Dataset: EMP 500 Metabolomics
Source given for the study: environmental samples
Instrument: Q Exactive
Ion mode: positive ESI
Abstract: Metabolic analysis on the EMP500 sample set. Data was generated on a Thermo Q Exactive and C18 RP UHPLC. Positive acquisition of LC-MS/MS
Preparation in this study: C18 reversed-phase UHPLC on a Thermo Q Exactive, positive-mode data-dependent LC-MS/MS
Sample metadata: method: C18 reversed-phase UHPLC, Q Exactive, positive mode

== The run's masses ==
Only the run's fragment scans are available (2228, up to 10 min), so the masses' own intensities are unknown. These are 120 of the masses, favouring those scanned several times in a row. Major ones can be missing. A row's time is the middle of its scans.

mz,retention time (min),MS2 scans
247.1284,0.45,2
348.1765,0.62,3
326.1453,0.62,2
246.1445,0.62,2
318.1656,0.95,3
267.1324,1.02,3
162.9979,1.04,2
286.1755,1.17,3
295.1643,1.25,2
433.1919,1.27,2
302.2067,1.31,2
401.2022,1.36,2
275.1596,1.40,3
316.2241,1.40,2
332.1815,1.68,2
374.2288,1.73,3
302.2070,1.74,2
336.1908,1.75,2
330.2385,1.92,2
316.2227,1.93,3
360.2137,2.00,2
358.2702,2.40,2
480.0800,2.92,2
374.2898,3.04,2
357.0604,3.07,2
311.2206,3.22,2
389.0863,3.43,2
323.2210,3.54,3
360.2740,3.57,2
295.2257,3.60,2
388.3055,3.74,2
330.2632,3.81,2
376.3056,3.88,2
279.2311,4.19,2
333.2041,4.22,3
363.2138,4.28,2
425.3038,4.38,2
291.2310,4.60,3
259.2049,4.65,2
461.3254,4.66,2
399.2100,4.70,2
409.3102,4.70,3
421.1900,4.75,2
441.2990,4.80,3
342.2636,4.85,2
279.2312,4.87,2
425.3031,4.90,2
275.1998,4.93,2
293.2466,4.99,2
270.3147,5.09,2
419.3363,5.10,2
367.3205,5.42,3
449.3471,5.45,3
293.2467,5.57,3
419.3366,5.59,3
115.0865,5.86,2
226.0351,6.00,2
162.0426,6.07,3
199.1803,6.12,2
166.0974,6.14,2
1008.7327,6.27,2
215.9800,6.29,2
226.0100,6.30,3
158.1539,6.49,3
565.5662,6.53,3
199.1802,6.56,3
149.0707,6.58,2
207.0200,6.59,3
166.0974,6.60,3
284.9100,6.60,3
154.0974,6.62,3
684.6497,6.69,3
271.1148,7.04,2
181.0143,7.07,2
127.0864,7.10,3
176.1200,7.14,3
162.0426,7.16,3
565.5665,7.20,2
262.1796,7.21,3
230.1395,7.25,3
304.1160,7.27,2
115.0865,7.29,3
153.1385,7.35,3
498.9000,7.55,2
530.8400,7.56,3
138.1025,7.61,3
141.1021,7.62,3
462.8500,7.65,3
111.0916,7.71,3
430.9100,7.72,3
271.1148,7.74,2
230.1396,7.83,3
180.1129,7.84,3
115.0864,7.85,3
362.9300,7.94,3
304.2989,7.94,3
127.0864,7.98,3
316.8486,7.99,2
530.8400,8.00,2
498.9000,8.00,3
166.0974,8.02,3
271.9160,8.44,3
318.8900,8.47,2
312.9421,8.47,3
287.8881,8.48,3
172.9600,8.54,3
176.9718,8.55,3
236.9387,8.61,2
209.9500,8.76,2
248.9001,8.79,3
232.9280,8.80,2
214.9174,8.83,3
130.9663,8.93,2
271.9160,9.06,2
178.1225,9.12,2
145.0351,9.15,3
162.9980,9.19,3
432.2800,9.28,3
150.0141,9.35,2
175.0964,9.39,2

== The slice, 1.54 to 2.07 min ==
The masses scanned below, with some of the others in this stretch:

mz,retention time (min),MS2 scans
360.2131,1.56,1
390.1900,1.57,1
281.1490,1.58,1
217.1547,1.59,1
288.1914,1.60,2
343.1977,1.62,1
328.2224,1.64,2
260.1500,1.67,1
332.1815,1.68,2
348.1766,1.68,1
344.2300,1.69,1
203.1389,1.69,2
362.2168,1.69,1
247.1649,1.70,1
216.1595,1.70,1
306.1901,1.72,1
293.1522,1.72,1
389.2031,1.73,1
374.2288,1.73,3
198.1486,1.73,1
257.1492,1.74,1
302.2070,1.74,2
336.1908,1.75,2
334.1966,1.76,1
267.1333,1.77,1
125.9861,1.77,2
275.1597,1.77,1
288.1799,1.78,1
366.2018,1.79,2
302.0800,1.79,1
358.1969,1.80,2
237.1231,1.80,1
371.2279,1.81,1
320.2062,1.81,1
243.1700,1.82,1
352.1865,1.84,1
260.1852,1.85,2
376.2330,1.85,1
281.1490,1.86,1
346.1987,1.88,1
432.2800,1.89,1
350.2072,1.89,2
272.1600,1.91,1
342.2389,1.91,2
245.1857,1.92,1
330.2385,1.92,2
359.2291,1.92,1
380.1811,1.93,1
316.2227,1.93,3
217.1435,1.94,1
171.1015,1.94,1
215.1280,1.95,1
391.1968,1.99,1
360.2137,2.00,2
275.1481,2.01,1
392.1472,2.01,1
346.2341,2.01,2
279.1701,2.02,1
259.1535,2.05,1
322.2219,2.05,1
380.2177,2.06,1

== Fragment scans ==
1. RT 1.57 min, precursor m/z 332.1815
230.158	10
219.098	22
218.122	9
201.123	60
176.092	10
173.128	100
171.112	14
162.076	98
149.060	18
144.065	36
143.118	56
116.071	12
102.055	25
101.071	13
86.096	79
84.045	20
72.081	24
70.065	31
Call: Likely formula C14H25N3O6 ([M+H]+, ion C14H26N3O6+). Estimated probability 0.96.
Peak formulas, by exact mass:
  70.065 C4H8N+
  72.081 C4H10N+
  84.045 C4H6NO+
  86.096 C5H12N+
  101.071 C4H9N2O+
  102.055 C4H8NO2+
  116.071 C5H10NO2+
  143.118 C7H15N2O+
  144.065 C6H10NO3+
  149.060 C9H9O2+
  162.076 C6H12NO4+
  171.112 C8H15N2O2+
  173.128 C8H17N2O2+
  176.092 C7H14NO4+
  201.123 C9H17N2O3+
  219.098 C8H15N2O5+

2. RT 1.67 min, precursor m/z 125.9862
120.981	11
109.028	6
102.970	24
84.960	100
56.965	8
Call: Probably not a sample metabolite as such: calcium adduct ion, CaC3H4NO2+. Estimated probability 0.65.

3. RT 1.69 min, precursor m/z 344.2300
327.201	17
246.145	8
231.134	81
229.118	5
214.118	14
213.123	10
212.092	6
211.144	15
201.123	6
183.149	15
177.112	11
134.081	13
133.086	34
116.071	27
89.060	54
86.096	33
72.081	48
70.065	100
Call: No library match. No confident formula. Fragments with one fitting formula: 134.081 C5H12NO3+, 133.086 C6H13O3+, 116.071 C5H10NO2+, 89.060 C4H9O2+, 86.096 C5H12N+, 72.081 C4H10N+, 70.065 C4H8N+. Possible markers: 133.086 (polyethylene glycol unit), 89.060 (polyethylene glycol unit), 86.096 (leucine or isoleucine immonium).

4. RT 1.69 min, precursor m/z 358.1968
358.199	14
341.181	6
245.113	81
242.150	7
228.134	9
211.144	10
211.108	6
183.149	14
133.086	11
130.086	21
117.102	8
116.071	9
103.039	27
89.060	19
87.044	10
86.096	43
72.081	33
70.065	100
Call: Tentatively Ile-Pro-Glu, CCC(C)C(N)C(=O)N1CCCC1C(=O)NC(CCC(=O)O)C(=O)O or a related isomer (C16H27N3O6, [M+H]+). Estimated probability 0.52.
Chance of each structure for C16H27N3O6 [M+H]+:
  Ile-Pro-Glu, CCC(C)C(N)C(=O)N1CCCC1C(=O)NC(CCC(=O)O)C(=O)O (0.12)
  Leu-Pro-Glu, CC(C)CC(N)C(=O)N1CCCC1C(=O)NC(CCC(=O)O)C(=O)O (0.10)
  not listed (0.78)
Peak formulas, by exact mass:
  70.065 C4H8N+
  72.081 C4H10N+
  86.096 C5H12N+
  87.044 C4H7O2+
  89.060 C4H9O2+
  103.039 C4H7O3+
  116.071 C5H10NO2+
  117.102 C5H13N2O+
  130.086 C6H12NO2+
  133.086 C6H13O3+
  183.149 C10H19N2O+
  211.108 C10H15N2O3+
  211.144 C11H19N2O2+
  228.134 C10H18N3O3+
  242.150 C11H20N3O3+
  245.113 C10H17N2O5+
  358.199 C16H28N3O6+ (precursor)

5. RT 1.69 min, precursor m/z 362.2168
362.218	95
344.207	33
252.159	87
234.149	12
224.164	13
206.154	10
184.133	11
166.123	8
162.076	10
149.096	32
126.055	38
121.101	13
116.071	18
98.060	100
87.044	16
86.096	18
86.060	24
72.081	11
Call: Level 4: C17H31NO7 | [M+H]+.
Peak formulas, by exact mass:
  72.081 C4H10N+
  86.060 C4H8NO+
  86.096 C5H12N+
  87.044 C4H7O2+
  98.060 C5H8NO+
  116.071 C5H10NO2+
  121.101 C9H13+
  126.055 C6H8NO2+
  149.096 C10H13O+
  162.076 C6H12NO4+
  166.123 C10H16NO+
  184.133 C10H18NO2+
  224.164 C13H22NO2+
  234.149 C14H20NO2+
  252.159 C14H22NO3+
  344.207 C17H30NO6+ (H2O lost)
  362.218 C17H32NO7+ (precursor)

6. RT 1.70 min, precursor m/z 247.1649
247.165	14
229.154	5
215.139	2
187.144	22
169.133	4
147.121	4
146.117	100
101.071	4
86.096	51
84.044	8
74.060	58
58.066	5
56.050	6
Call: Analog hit: Thr-Ile | CCC(C)C(NC(=O)C(N)C(C)O)C(=O)O | [M+H]+ | delta +14.0157 | +CH2. 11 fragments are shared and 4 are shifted. Likely C11H22N2O4, observed as [M+H]+. Most simply one more CH2 (methylated form or homolog), position undetermined. The link is tentative.
Peak formulas, by exact mass:
  56.050 C3H6N+
  58.066 C3H8N+
  74.060 C3H8NO+
  84.044 C4H6NO+
  86.096 C5H12N+
  101.071 C4H9N2O+
  146.117 C7H16NO2+
  169.133 C9H17N2O+ (C2H6O3 lost)
  187.144 C9H19N2O2+ (C2H4O2 lost)
  215.139 C10H19N2O3+ (CH4O lost)
  229.154 C11H21N2O3+ (H2O lost)
  247.165 C11H23N2O4+ (precursor)

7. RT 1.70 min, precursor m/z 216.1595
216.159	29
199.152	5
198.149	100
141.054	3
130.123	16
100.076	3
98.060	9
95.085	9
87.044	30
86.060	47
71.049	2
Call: The ion is C11H22NO3+. Estimated probability 1.00. Class: Carboxylic acids and derivatives.
Peak formulas, by exact mass:
  86.060 C4H8NO+
  87.044 C4H7O2+
  95.085 C7H11+
  98.060 C5H8NO+
  130.123 C7H16NO+ (C4H6O2 lost)
  198.149 C11H20NO2+ (H2O lost)
  216.159 C11H22NO3+ (precursor)

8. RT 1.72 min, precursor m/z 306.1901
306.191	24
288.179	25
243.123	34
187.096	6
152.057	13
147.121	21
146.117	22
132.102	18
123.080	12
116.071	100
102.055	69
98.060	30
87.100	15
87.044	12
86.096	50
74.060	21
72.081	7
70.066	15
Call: Likely formula C14H27NO6 ([M+H]+, ion C14H28NO6+). Estimated probability 0.79. Class: Carboxylic acids and derivatives.
Peak formulas, by exact mass:
  70.066 C4H8N+
  72.081 C4H10N+
  74.060 C3H8NO+
  86.096 C5H12N+
  87.044 C4H7O2+
  98.060 C5H8NO+
  102.055 C4H8NO2+
  116.071 C5H10NO2+
  123.080 C8H11O+
  132.102 C6H14NO2+
  146.117 C7H16NO2+
  187.096 C9H15O4+
  243.123 C12H19O5+
  288.179 C14H26NO5+ (H2O lost)
  306.191 C14H28NO6+ (precursor)

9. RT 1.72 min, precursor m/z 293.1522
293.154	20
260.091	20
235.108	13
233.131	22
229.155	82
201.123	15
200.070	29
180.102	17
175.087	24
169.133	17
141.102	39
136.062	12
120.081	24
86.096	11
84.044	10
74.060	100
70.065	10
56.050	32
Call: Likely formula C12H24N2O4S ([M+H]+, ion C12H25N2O4S+). Estimated probability 0.74. Class: Carboxylic acids and derivatives.
Peak formulas, by exact mass:
  56.050 C3H6N+
  70.065 C4H8N+
  74.060 C3H8NO+
  84.044 C4H6NO+
  86.096 C5H12N+
  120.081 C8H10N+
  141.102 C7H13N2O+
  169.133 C9H17N2O+
  175.087 C10H11N2O+
  180.102 C10H14NO2+
  201.123 C9H17N2O3+ (C3H8OS lost)
  229.155 C11H21N2O3+ (CH4OS lost)
  233.131 C10H21N2O2S+ (C2H4O2 lost)
  293.154 C12H25N2O4S+ (precursor)

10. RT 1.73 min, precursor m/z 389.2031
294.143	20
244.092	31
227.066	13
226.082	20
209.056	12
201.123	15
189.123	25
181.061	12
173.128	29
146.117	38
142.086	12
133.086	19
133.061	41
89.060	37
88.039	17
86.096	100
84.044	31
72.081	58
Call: Tentative composition C16H29N4O7+. Estimated probability 0.81.
Chance of each structure for C16H28N4O7 [M+H]+:
  COC(=O)C(CC(C)C)NC(=O)C(CCC(N)=O)NC(=O)C(N)CC(=O)O (in silico) (0.05)
  COC(=O)C(CC(C)C)NC(=O)C(CC(=O)O)NC(=O)C(N)CCC(N)=O (in silico) (0.05)
  Gln-Leu-Glu, CC(C)CC(NC(=O)C(N)CCC(N)=O)C(=O)NC(CCC(=O)O)C(=O)O (0.05)
  not listed (0.85)
Peak formulas, by exact mass:
  72.081 C4H10N+
  84.044 C4H6NO+
  86.096 C5H12N+
  88.039 C3H6NO2+
  89.060 C4H9O2+
  133.061 C4H9N2O3+
  133.086 C6H13O3+
  142.086 C7H12NO2+
  146.117 C7H16NO2+
  173.128 C8H17N2O2+
  181.061 C8H9N2O3+
  189.123 C8H17N2O3+
  201.123 C9H17N2O3+
  209.056 C9H9N2O4+
  226.082 C9H12N3O4+
  227.066 C9H11N2O5+
  244.092 C9H14N3O5+
  294.143 C14H20N3O4+

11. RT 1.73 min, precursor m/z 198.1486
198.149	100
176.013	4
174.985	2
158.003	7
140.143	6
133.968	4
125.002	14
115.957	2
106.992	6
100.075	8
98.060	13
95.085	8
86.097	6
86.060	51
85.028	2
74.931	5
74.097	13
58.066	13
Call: The ion is C11H20NO2+. Estimated probability 0.99.
Peak formulas, by exact mass:
  58.066 C3H8N+
  74.097 C4H12N+
  85.028 C4H5O2+
  86.060 C4H8NO+
  86.097 C5H12N+
  95.085 C7H11+
  98.060 C5H8NO+
  100.075 C5H10NO+ (C6H10O lost)
  140.143 C9H18N+ (C2H2O2 lost)
  198.149 C11H20NO2+ (precursor)

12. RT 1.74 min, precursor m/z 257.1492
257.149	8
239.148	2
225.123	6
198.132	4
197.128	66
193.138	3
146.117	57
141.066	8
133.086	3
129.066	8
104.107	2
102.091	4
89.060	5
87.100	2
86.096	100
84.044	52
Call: Likely formula C12H20N2O4 ([M+H]+, ion C12H21N2O4+). Estimated probability 0.72. Class: Carboxylic acids and derivatives.
Chance of each structure for C12H20N2O4 [M+H]+:
  Pyroglutamylleucine methyl ester, COC(=O)C(CC(C)C)NC(=O)C1CCC(=O)N1 (0.18)
  not listed (0.82)
Peak formulas, by exact mass:
  84.044 C4H6NO+
  86.096 C5H12N+
  89.060 C4H9O2+
  129.066 C5H9N2O2+
  141.066 C6H9N2O2+
  146.117 C7H16NO2+
  197.128 C10H17N2O2+ (C2H4O2 lost)
  225.123 C11H17N2O3+ (CH4O lost)
  257.149 C12H21N2O4+ (precursor)

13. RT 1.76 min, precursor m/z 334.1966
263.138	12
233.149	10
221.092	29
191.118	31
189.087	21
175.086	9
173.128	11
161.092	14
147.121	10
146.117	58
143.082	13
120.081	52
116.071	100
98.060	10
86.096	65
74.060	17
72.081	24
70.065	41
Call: Likely formula C14H27N3O6 ([M+H]+, ion C14H28N3O6+). Estimated probability 0.90.
Peak formulas, by exact mass:
  70.065 C4H8N+
  72.081 C4H10N+
  74.060 C3H8NO+
  86.096 C5H12N+
  98.060 C5H8NO+
  116.071 C5H10NO2+
  120.081 C8H10N+
  143.082 C6H11N2O2+
  146.117 C7H16NO2+
  161.092 C6H13N2O3+
  173.128 C8H17N2O2+
  175.086 C10H11N2O+
  189.087 C7H13N2O4+
  191.118 C11H15N2O+
  221.092 C11H13N2O3+
  233.149 C10H21N2O4+
  263.138 C14H19N2O3+

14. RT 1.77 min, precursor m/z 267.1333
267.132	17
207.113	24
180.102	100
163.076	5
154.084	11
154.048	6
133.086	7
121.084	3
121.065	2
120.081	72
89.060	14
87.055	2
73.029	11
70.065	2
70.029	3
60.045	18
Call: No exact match. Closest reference: Ser-phe, NC(CO)C(=O)NC(Cc1ccccc1)C(=O)O ([M+H]+ 253.1183), shifted by +14.0157 (+CH2). 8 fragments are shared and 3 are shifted. Formula C13H18N2O4, [M+H]+. The formula is firmer than the structure.
Peak formulas, by exact mass:
  60.045 C2H6NO+
  70.065 C4H8N+
  87.055 C3H7N2O+
  120.081 C8H10N+
  163.076 C10H11O2+
  180.102 C10H14NO2+ (C3H5NO2 lost)
  207.113 C11H15N2O2+ (C2H4O2 lost)
  267.132 C13H19N2O4+ (precursor)

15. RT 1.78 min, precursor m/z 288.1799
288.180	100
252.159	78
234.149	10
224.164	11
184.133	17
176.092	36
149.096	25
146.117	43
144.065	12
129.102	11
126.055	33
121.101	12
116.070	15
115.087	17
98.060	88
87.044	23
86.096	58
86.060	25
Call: Appears at about the same time as scan 8, and the two masses fit one molecule, C14H27NO6, as [M+H]+ there and [M+H-H2O]+ here. The ion is then C14H26NO5+.
Peak formulas, by exact mass:
  86.060 C4H8NO+
  86.096 C5H12N+
  87.044 C4H7O2+
  98.060 C5H8NO+
  116.070 C5H10NO2+
  121.101 C9H13+
  126.055 C6H8NO2+
  144.065 C6H10NO3+
  146.117 C7H16NO2+
  149.096 C10H13O+
  176.092 C7H14NO4+
  184.133 C10H18NO2+
  224.164 C13H22NO2+ (CH2O2 + H2O lost)
  234.149 C14H20NO2+ (3 H2O lost)
  252.159 C14H22NO3+ (2 H2O lost)
  288.180 C14H26NO5+ (precursor)

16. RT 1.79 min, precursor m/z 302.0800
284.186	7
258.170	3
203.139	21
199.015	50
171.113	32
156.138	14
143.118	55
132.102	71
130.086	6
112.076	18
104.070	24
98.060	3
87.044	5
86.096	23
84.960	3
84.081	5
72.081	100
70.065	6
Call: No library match. Formula candidates: C11H16N3O5S+ 0.39. Fragments with one fitting formula: 143.118 C7H15N2O+, 104.070 C4H10NO2+, 87.044 C4H7O2+, 86.096 C5H12N+, 72.081 C4H10N+, 70.065 C4H8N+. Possible markers: 86.096 (leucine or isoleucine immonium).

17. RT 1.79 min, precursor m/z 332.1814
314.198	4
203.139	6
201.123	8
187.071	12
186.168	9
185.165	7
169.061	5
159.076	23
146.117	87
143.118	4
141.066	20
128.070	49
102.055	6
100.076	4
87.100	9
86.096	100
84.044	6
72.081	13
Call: Tentative composition C14H26N3O6+. Estimated probability 0.54.
Peak formulas, by exact mass:
  72.081 C4H10N+
  84.044 C4H6NO+
  86.096 C5H12N+
  100.076 C5H10NO+
  102.055 C4H8NO2+
  128.070 C6H10NO2+
  141.066 C6H9N2O2+
  143.118 C7H15N2O+
  146.117 C7H16NO2+
  159.076 C6H11N2O3+
  169.061 C7H9N2O3+
  185.165 C10H21N2O+
  187.071 C7H11N2O4+
  201.123 C9H17N2O3+
  203.139 C9H19N2O3+

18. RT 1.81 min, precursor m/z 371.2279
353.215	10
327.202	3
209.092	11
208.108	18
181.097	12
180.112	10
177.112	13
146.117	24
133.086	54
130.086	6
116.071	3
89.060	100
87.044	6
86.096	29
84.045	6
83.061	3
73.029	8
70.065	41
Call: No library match. Formula candidates: C17H31N4O5+ 0.80. The first would be C17H30N4O5 as [M+H]+. If C17H31N4O5+: fragment formulas: 209.092 C10H13N2O3+, 208.108 C10H14N3O2+, 181.097 C9H13N2O2+, 180.112 C9H14N3O+, 146.117 C7H16NO2+, 130.086 C6H12NO2+, 87.044 C4H7O2+, 86.096 C5H12N+, 84.045 C4H6NO+, 73.029 C3H5O2+, 70.065 C4H8N+.

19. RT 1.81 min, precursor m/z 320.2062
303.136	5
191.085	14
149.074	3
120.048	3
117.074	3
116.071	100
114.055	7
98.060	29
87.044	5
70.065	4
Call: Tentative composition C15H30NO6+. Another ion of the same compound would help confirm this. Estimated probability 0.89.
Peak formulas, by exact mass:
  87.044 C4H7O2+
  98.060 C5H8NO+
  114.055 C5H8NO2+
  116.071 C5H10NO2+

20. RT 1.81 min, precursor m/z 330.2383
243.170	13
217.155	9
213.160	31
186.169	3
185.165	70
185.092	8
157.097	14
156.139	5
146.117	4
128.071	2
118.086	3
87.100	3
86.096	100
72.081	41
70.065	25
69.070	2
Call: Likely formula C16H31N3O4 ([M+H]+, ion C16H32N3O4+). Estimated probability 0.98.
Chance of each structure for C16H31N3O4 [M+H]+:
  Leu-Val-Val, CC(C)CC(N)C(=O)NC(C(=O)NC(C(=O)O)C(C)C)C(C)C (0.11)
  Ile-Val-Val, CCC(C)C(N)C(=O)NC(C(=O)NC(C(=O)O)C(C)C)C(C)C (0.05)
  Val-Ile-Val, CCC(C)C(NC(=O)C(N)C(C)C)C(=O)NC(C(=O)O)C(C)C (0.05)
  Val-Leu-Val, CC(C)CC(NC(=O)C(N)C(C)C)C(=O)NC(C(=O)O)C(C)C (0.03)
  not listed (0.76)
Peak formulas, by exact mass:
  70.065 C4H8N+
  72.081 C4H10N+
  86.096 C5H12N+
  156.139 C9H18NO+
  157.097 C7H13N2O2+
  185.092 C8H13N2O3+
  185.165 C10H21N2O+
  213.160 C11H21N2O2+
  217.155 C10H21N2O3+
  243.170 C12H23N2O3+ (C4H9NO lost)

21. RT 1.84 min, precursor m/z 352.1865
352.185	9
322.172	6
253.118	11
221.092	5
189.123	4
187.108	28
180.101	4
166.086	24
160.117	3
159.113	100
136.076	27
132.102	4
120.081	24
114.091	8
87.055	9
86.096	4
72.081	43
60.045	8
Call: Tentatively Val-Ser-Phe, CC(C)C(N)C(=O)NC(CO)C(=O)NC(Cc1ccccc1)C(=O)O or a related isomer (C17H25N3O5, [M+H]+). Estimated probability 0.69. Class: Polypeptides.
Peak formulas, by exact mass:
  60.045 C2H6NO+
  72.081 C4H10N+
  87.055 C3H7N2O+
  114.091 C6H12NO+
  120.081 C8H10N+
  132.102 C6H14NO2+
  136.076 C8H10NO+
  159.113 C7H15N2O2+
  166.086 C9H12NO2+
  180.101 C10H14NO2+
  187.108 C8H15N2O3+
  221.092 C11H13N2O3+
  253.118 C12H17N2O4+ (C5H9NO lost)
  352.185 C17H26N3O5+ (precursor)

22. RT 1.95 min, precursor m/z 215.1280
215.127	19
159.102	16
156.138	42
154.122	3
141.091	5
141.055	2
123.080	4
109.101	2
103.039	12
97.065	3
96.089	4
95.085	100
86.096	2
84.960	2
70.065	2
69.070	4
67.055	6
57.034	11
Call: Likely formula C11H18O4 ([M+H]+, ion C11H19O4+). Estimated probability 0.84.
Peak formulas, by exact mass:
  57.034 C3H5O+
  67.055 C5H7+
  95.085 C7H11+
  103.039 C4H7O3+
  141.091 C8H13O2+ (C3H6O2 lost)
  159.102 C8H15O3+ (C3H4O lost)
  215.127 C11H19O4+ (precursor)

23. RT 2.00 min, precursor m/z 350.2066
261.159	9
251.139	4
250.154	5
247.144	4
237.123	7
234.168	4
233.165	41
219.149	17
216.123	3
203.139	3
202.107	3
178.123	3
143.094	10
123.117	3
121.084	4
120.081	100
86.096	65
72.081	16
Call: Likely formula C18H27N3O4 ([M+H]+, ion C18H28N3O4+). Estimated probability 0.98.
Chance of each structure for C18H27N3O4 [M+H]+:
  Leu-Phe-Ala, CC(C)CC(N)C(=O)NC(Cc1ccccc1)C(=O)NC(C)C(=O)O (0.06)
  Phe-Leu-Ala, CC(C)CC(NC(=O)C(N)Cc1ccccc1)C(=O)NC(C)C(=O)O (0.04)
  not listed (0.90)
Peak formulas, by exact mass:
  72.081 C4H10N+
  86.096 C5H12N+
  120.081 C8H10N+
  219.149 C13H19N2O+
  233.165 C14H21N2O+
  237.123 C12H17N2O3+
  247.144 C14H19N2O2+
  250.154 C13H20N3O2+
  261.159 C15H21N2O2+ (C3H7NO2 lost)

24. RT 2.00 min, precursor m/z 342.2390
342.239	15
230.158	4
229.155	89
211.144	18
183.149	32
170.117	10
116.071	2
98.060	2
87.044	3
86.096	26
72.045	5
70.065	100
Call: Putatively diprotin A (C17H31N3O4, [M+H]+): CCC(C)C(N)C(=O)N1CCCC1C(=O)NC(C(=O)O)C(C)CC Regioisomers cannot be ruled out by MS2. (Organic acids and derivatives / Carboxylic acids and derivatives).
Peak formulas, by exact mass:
  70.065 C4H8N+
  86.096 C5H12N+
  98.060 C5H8NO+
  116.071 C5H10NO2+
  183.149 C10H19N2O+
  211.144 C11H19N2O2+
  229.155 C11H21N2O3+
  342.239 C17H32N3O4+ (precursor)

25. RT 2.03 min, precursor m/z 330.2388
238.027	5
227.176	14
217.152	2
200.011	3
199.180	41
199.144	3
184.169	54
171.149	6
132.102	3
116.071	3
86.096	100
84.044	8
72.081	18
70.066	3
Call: Likely formula C16H31N3O4 ([M+H]+, ion C16H32N3O4+). Estimated probability 0.93.
Peak formulas, by exact mass:
  72.081 C4H10N+
  84.044 C4H6NO+
  86.096 C5H12N+
  171.149 C9H19N2O+
  184.169 C11H22NO+
  199.180 C11H23N2O+
  227.176 C12H23N2O2+

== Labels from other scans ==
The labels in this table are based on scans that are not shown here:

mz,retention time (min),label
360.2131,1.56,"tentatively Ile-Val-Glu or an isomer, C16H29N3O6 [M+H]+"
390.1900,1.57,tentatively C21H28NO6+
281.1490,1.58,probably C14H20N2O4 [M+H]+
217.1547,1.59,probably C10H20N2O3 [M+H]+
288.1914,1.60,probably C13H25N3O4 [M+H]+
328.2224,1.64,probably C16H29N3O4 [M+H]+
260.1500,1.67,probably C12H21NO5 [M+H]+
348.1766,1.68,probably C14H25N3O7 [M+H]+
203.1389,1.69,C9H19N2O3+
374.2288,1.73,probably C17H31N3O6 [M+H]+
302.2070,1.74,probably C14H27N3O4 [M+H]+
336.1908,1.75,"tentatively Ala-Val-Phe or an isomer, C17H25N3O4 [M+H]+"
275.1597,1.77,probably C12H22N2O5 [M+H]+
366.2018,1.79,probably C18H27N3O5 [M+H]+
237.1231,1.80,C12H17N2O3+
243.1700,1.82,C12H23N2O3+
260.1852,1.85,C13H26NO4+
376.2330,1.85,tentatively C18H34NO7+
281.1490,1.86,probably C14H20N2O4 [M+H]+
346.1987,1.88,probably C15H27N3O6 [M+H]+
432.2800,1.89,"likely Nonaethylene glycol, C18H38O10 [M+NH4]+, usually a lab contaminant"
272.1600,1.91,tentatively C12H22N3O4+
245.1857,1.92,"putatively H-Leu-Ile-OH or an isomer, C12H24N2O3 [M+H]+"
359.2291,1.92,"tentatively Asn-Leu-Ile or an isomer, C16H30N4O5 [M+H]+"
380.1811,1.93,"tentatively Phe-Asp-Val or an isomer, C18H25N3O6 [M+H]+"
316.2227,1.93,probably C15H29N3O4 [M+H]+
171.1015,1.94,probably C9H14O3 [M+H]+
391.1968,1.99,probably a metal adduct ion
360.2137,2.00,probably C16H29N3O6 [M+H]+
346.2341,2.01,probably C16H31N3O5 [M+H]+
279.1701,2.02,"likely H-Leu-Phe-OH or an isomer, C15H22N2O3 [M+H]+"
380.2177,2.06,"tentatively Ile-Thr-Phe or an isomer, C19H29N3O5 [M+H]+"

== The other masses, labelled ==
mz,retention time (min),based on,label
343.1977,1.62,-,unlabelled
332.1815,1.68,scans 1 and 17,probably C14H25N3O6 [M+H]+
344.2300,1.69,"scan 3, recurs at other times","unlabelled (perhaps background, or a peak's tail)"
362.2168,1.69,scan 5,probably C17H31NO7 [M+H]+
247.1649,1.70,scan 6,probably C11H22N2O4 [M+H]+
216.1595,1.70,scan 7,C11H22NO3+
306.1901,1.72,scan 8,probably C14H27NO6 [M+H]+
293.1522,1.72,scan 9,probably C12H24N2O4S [M+H]+
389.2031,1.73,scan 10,tentatively C16H29N4O7+
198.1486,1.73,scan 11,C11H20NO2+
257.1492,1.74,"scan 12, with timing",probably [M+H-H2O]+ of the molecule that gives 275.1597 (C12H22N2O5)
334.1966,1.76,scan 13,probably C14H27N3O6 [M+H]+
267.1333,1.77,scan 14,probably C13H18N2O4 [M+H]+
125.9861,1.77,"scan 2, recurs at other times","probably a calcium adduct ion (perhaps background, or a peak's tail)"
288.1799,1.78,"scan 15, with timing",probably [M+H-H2O]+ of the molecule that gives 306.1901 (C14H27NO6)
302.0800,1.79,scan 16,unlabelled
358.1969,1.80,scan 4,"tentatively Ile-Pro-Glu or an isomer, C16H27N3O6 [M+H]+"
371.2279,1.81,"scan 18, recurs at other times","unlabelled (perhaps background, or a peak's tail)"
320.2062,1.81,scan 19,tentatively C15H30NO6+
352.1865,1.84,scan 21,"tentatively Val-Ser-Phe or an isomer, C17H25N3O5 [M+H]+"
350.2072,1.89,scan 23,probably C18H27N3O4 [M+H]+
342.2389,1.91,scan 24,"putatively diprotin A or an isomer, C17H31N3O4 [M+H]+"
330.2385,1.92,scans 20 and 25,probably C16H31N3O4 [M+H]+
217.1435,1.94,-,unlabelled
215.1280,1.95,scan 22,probably C11H18O4 [M+H]+
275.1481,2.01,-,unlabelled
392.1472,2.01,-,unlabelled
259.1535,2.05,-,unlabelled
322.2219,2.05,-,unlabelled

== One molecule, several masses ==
- At 1.72 min, 2 masses probably come from one molecule, C14H27NO6: 306.1901 [M+H]+ and 288.1799 [M+H-H2O]+.
- At 1.77 min, 2 masses probably come from one molecule, C12H22N2O5: 275.1597 [M+H]+ and 257.1492 [M+H-H2O]+.